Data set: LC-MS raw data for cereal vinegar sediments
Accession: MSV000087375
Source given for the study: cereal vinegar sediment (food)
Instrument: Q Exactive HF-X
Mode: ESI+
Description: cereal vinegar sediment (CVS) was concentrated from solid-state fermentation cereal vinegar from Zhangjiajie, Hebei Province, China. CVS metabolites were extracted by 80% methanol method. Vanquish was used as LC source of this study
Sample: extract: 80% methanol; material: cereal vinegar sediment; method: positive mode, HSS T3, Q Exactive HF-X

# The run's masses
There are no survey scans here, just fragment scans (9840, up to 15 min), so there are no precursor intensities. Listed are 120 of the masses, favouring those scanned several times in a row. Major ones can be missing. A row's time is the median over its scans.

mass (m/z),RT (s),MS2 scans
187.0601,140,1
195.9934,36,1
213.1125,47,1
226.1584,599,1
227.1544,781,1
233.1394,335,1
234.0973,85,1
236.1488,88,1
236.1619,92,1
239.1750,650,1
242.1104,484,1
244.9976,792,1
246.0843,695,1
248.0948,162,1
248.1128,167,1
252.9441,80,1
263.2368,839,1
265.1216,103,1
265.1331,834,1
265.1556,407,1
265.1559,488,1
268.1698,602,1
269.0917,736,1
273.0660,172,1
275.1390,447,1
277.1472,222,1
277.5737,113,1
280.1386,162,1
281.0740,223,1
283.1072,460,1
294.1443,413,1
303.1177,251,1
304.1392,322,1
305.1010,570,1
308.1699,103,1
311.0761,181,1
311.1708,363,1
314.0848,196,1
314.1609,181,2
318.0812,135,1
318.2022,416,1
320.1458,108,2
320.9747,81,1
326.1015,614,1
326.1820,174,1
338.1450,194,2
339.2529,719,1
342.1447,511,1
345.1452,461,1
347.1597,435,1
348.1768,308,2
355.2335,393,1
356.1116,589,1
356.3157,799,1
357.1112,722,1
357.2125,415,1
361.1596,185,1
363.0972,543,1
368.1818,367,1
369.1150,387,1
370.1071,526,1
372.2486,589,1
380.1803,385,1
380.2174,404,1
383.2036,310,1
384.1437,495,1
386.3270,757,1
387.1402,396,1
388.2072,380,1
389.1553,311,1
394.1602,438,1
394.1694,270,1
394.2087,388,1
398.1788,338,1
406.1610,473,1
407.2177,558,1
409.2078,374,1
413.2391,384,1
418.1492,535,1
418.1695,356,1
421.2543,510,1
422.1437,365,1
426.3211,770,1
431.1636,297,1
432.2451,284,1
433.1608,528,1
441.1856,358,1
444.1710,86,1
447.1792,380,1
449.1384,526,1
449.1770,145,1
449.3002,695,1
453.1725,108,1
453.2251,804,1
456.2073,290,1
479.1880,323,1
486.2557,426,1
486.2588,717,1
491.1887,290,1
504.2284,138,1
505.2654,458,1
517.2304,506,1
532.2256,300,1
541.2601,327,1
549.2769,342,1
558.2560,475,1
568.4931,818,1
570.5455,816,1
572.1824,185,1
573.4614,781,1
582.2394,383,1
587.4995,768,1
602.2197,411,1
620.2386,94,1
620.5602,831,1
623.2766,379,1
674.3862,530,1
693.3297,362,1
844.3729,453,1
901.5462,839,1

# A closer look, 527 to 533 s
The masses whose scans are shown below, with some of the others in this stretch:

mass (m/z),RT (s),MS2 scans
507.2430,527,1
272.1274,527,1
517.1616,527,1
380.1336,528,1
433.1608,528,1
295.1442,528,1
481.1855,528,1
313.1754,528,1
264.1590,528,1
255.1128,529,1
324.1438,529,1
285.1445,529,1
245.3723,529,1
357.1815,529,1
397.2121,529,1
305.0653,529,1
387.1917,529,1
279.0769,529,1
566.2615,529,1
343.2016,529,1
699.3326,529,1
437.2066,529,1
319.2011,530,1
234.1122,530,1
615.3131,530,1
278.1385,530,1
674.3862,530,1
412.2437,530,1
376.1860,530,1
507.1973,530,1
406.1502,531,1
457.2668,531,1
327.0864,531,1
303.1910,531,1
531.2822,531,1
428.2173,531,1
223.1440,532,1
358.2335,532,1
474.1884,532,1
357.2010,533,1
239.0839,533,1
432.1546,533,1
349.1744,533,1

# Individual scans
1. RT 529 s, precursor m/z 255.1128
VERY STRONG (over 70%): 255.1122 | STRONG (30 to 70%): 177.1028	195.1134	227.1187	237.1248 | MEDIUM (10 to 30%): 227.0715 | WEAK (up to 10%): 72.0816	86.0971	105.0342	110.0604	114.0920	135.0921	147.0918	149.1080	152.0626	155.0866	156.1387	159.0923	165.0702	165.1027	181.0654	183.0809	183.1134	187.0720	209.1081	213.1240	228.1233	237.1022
Neutral losses: CO to 227.1187. Small ions: 165.1027 C9H13N2O+, 159.0923 C10H11N2+, 149.1080 C9H13N2+, 135.0921 C8H11N2+, 114.0920 C6H12NO+, 110.0604 C6H8NO+, 86.0971 C5H12N+, 72.0816 C4H10N+.

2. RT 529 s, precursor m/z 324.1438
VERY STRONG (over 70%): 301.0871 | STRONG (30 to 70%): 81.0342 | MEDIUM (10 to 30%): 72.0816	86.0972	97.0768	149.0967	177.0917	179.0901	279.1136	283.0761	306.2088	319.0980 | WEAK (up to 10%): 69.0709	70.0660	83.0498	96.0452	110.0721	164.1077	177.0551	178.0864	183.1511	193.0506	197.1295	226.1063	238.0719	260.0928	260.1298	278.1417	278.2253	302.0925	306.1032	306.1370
Tentative composition C16H22NO6+. The call may need more than this one scan.

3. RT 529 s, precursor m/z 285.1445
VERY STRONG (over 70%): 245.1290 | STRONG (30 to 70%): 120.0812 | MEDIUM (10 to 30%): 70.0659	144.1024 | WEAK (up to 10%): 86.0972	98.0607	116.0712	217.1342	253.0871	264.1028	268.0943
Tentative composition C13H21N2O5+. This ion alone may not settle the call.

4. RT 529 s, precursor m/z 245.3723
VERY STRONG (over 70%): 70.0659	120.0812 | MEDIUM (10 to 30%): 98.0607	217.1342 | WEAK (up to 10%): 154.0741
No annotation.

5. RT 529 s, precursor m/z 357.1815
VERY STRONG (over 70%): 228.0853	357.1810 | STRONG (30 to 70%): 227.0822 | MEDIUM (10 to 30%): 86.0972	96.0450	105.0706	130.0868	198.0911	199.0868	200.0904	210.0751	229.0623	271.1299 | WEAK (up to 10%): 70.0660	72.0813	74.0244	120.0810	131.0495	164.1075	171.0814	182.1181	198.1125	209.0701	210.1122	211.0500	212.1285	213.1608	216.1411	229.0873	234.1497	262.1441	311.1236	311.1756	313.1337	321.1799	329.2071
Tentative composition C20H25N2O4+. This scan alone may not settle the call.

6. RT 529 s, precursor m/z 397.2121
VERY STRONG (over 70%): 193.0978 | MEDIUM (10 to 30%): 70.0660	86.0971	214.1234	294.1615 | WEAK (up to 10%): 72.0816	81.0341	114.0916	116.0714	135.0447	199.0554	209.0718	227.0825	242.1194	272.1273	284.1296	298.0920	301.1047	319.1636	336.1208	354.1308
Formula candidates: C23H29N2O4+, score 0.69. If right, neutral C23H28N2O4, [M+H]+. If C23H29N2O4+: assigned ions: 284.1296 C17H18NO3+, 227.0825 C13H11N2O2+, 214.1234 C14H16NO+, 209.0718 C13H9N2O+, 193.0978 C10H13N2O2+, 86.0971 C5H12N+, 81.0341 C5H5O+, 70.0660 C4H8N+.

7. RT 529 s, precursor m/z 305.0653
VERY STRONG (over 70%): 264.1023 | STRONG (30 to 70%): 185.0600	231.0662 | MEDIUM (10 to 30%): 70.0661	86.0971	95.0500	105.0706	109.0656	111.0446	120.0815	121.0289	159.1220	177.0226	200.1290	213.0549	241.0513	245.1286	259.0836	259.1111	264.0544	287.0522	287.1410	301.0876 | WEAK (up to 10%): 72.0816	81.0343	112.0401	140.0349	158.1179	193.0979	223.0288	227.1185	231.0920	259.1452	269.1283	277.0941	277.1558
Neutral losses: CH2O2 + H2O to 241.0513, C2H2O3 to 231.0662. Small ions: 140.0349 C6H6NO3+, 112.0401 C5H6NO2+, 111.0446 C6H7O2+, 109.0656 C7H9O+, 105.0706 C8H9+, 95.0500 C6H7O+, 86.0971 C5H12N+, 81.0343 C5H5O+, 72.0816 C4H10N+.

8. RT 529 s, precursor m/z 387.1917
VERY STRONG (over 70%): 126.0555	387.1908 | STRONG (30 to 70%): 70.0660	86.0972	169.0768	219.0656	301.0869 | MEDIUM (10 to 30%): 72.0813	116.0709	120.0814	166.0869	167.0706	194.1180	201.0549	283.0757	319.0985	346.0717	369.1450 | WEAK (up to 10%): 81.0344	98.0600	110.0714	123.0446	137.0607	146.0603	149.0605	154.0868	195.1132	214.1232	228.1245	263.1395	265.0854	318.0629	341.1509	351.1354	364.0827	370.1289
Small ions: 154.0868 C8H12NO2+, 146.0603 C9H8NO+, 137.0607 C8H9O2+, 126.0555 C6H8NO2+, 123.0446 C7H7O2+, 120.0814 C8H10N+, 116.0709 C5H10NO2+, 110.0714 C5H8N3+, 98.0600 C5H8NO+, 86.0972 C5H12N+, 81.0344 C5H5O+, 72.0813 C4H10N+, 70.0660 C4H8N+. Often a marker: 120.0814 (phenylalanine immonium), 86.0972 (leucine or isoleucine immonium), 70.0660 (proline immonium); isomers are possible.

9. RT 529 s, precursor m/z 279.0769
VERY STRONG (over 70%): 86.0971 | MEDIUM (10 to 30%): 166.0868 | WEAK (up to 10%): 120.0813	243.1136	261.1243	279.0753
Small ions: 86.0971 C5H12N+. Often a marker: 86.0971 (leucine or isoleucine immonium); isomers are possible.

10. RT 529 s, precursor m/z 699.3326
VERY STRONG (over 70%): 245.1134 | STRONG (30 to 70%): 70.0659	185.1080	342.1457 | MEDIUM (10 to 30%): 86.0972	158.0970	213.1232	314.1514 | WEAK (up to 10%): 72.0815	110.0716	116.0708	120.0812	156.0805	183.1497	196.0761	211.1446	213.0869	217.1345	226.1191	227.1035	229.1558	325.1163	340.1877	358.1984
Small ions: 158.0970 C11H12N+, 116.0708 C5H10NO2+, 86.0972 C5H12N+, 70.0659 C4H8N+. Often a marker: 86.0972 (leucine or isoleucine immonium), 70.0659 (proline immonium); isomers are possible.

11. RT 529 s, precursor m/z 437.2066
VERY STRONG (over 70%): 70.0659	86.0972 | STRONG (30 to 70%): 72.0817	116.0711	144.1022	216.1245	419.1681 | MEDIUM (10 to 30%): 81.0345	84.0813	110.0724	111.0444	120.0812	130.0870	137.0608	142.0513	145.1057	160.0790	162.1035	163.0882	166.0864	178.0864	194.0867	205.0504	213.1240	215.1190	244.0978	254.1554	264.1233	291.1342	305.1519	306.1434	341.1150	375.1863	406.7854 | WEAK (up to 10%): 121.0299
Small ions: 162.1035 C9H12N3+, 144.1022 C7H14NO2+, 137.0608 C8H9O2+, 130.0870 C6H12NO2+, 120.0812 C8H10N+, 116.0711 C5H10NO2+, 111.0444 C6H7O2+, 86.0972 C5H12N+, 84.0813 C5H10N+, 70.0659 C4H8N+. Often a marker: 120.0812 (phenylalanine immonium), 86.0972 (leucine or isoleucine immonium), 70.0659 (proline immonium); isomers are possible.

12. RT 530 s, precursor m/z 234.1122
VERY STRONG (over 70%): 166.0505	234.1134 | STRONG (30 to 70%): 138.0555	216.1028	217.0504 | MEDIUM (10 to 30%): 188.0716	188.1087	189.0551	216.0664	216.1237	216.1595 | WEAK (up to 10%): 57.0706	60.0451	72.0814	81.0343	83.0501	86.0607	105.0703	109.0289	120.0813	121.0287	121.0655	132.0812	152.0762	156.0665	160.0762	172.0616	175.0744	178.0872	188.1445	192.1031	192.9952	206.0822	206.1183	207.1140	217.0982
Ion formula C13H16NO3+; adduct and structure open.
Annotated peaks: m/z 81.0343 C5H5O+; m/z 83.0501 C5H7O+; m/z 86.0607 C4H8NO+; m/z 105.0703 C8H9+; m/z 109.0289 C6H5O2+; m/z 120.0813 C8H10N+; m/z 138.0555 C7H8NO2+; m/z 156.0665 C7H10NO3+; m/z 160.0762 C10H10NO+; m/z 166.0505 C8H8NO3+; m/z 178.0872 C10H12NO2+; m/z 188.0716 C11H10NO2+; m/z 188.1087 C12H14NO+; m/z 189.0551 C11H9O3+; m/z 206.0822 C11H12NO3+; m/z 206.1183 C12H16NO2+; m/z 216.1028 C13H14NO2+; m/z 234.1134 C13H16NO3+ precursor

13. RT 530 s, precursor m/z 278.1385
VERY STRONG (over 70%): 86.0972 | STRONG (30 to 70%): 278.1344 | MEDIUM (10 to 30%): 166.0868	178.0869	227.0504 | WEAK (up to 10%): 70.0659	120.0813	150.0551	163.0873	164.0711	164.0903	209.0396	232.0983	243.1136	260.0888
Formula candidates: C15H20NO4+, score 0.75. If C15H20NO4+: fragment formulas: 232.0983 C13H14NO3+, 178.0869 C10H12NO2+, 166.0868 C9H12NO2+, 164.0711 C9H10NO2+, 120.0813 C8H10N+, 86.0972 C5H12N+, 70.0659 C4H8N+.

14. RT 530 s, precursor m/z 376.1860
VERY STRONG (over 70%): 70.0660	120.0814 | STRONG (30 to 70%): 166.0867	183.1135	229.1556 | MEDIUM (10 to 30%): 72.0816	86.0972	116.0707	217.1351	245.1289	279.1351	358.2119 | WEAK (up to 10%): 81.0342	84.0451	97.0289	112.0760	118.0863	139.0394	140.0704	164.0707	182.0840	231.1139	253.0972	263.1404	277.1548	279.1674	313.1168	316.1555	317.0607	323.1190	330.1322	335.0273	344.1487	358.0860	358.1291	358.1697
Formula candidates: C19H26N3O5+, score 0.09. Small ions: 139.0394 C7H7O3+, 120.0814 C8H10N+, 116.0707 C5H10NO2+, 112.0760 C6H10NO+, 86.0972 C5H12N+, 72.0816 C4H10N+, 70.0660 C4H8N+. Often a marker: 120.0814 (phenylalanine immonium), 86.0972 (leucine or isoleucine immonium), 70.0660 (proline immonium); isomers are possible.

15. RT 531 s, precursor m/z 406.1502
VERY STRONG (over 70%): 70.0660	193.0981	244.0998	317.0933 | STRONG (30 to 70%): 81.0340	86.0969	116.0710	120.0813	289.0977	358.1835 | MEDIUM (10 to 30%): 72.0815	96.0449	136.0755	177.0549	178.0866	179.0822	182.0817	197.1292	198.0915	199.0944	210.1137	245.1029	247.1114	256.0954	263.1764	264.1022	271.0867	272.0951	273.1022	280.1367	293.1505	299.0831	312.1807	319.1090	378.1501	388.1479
Neutral losses: C6H10O5 to 244.0998. Small ions: 120.0813 C8H10N+, 116.0710 C5H10NO2+, 96.0449 C5H6NO+, 86.0969 C5H12N+, 81.0340 C5H5O+, 72.0815 C4H10N+. Often a marker: 120.0813 (phenylalanine immonium), 86.0969 (leucine or isoleucine immonium); isomers are possible.

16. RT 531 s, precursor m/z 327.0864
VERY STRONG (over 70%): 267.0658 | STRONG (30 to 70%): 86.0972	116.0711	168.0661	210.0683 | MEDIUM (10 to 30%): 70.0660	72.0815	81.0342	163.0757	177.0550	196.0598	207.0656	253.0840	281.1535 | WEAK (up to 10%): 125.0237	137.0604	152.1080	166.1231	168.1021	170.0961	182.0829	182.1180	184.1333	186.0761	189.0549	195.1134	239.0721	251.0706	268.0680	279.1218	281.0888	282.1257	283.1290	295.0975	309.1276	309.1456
Neutral losses: C2H4O2 to 267.0658. Small ions: 168.0661 C8H10NO3+, 166.1231 C10H16NO+, 152.1080 C9H14NO+, 137.0604 C8H9O2+, 125.0237 C6H5O3+, 116.0711 C5H10NO2+, 86.0972 C5H12N+, 81.0342 C5H5O+, 72.0815 C4H10N+. Often a marker: 86.0972 (leucine or isoleucine immonium); isomers are possible.

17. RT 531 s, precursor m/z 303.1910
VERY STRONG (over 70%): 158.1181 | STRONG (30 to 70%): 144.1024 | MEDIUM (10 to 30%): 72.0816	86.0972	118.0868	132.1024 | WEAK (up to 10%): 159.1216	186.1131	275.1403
Likely formula C14H26N2O5 ([M+H]+, ion C14H27N2O5+).
Annotated peaks: m/z 72.0816 C4H10N+; m/z 86.0972 C5H12N+; m/z 118.0868 C5H12NO2+; m/z 132.1024 C6H14NO2+; m/z 144.1024 C7H14NO2+; m/z 158.1181 C8H16NO2+; m/z 186.1131 C9H16NO3+

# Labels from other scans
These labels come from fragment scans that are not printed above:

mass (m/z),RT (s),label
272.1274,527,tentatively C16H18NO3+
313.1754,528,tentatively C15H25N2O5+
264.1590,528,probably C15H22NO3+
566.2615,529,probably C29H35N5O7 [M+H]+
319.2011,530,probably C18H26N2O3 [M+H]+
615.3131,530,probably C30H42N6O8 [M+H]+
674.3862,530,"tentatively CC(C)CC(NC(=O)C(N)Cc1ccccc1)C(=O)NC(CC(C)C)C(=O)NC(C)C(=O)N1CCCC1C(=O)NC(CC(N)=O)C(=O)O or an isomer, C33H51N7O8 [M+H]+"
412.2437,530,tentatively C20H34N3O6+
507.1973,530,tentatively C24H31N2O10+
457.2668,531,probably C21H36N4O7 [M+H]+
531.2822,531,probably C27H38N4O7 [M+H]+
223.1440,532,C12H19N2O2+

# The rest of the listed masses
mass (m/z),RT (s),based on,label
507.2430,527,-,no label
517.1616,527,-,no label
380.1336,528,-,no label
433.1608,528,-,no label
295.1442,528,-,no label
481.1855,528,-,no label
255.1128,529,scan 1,no label
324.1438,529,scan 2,tentatively C16H22NO6+
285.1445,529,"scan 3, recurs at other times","tentatively C13H21N2O5+ (perhaps background, or a peak's tail)"
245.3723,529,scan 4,no label
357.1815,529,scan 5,tentatively C20H25N2O4+
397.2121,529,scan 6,no label
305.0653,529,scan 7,no label
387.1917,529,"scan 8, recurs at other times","no label (perhaps background, or a peak's tail)"
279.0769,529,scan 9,no label
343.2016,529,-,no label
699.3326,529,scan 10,no label
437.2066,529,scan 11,no label
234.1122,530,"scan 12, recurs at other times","C13H16NO3+ (perhaps background, or a peak's tail)"
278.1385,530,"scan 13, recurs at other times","no label (perhaps background, or a peak's tail)"
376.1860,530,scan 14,no label
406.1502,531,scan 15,no label
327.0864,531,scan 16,no label
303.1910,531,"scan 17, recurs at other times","probably C14H26N2O5 [M+H]+ (perhaps background, or a peak's tail)"
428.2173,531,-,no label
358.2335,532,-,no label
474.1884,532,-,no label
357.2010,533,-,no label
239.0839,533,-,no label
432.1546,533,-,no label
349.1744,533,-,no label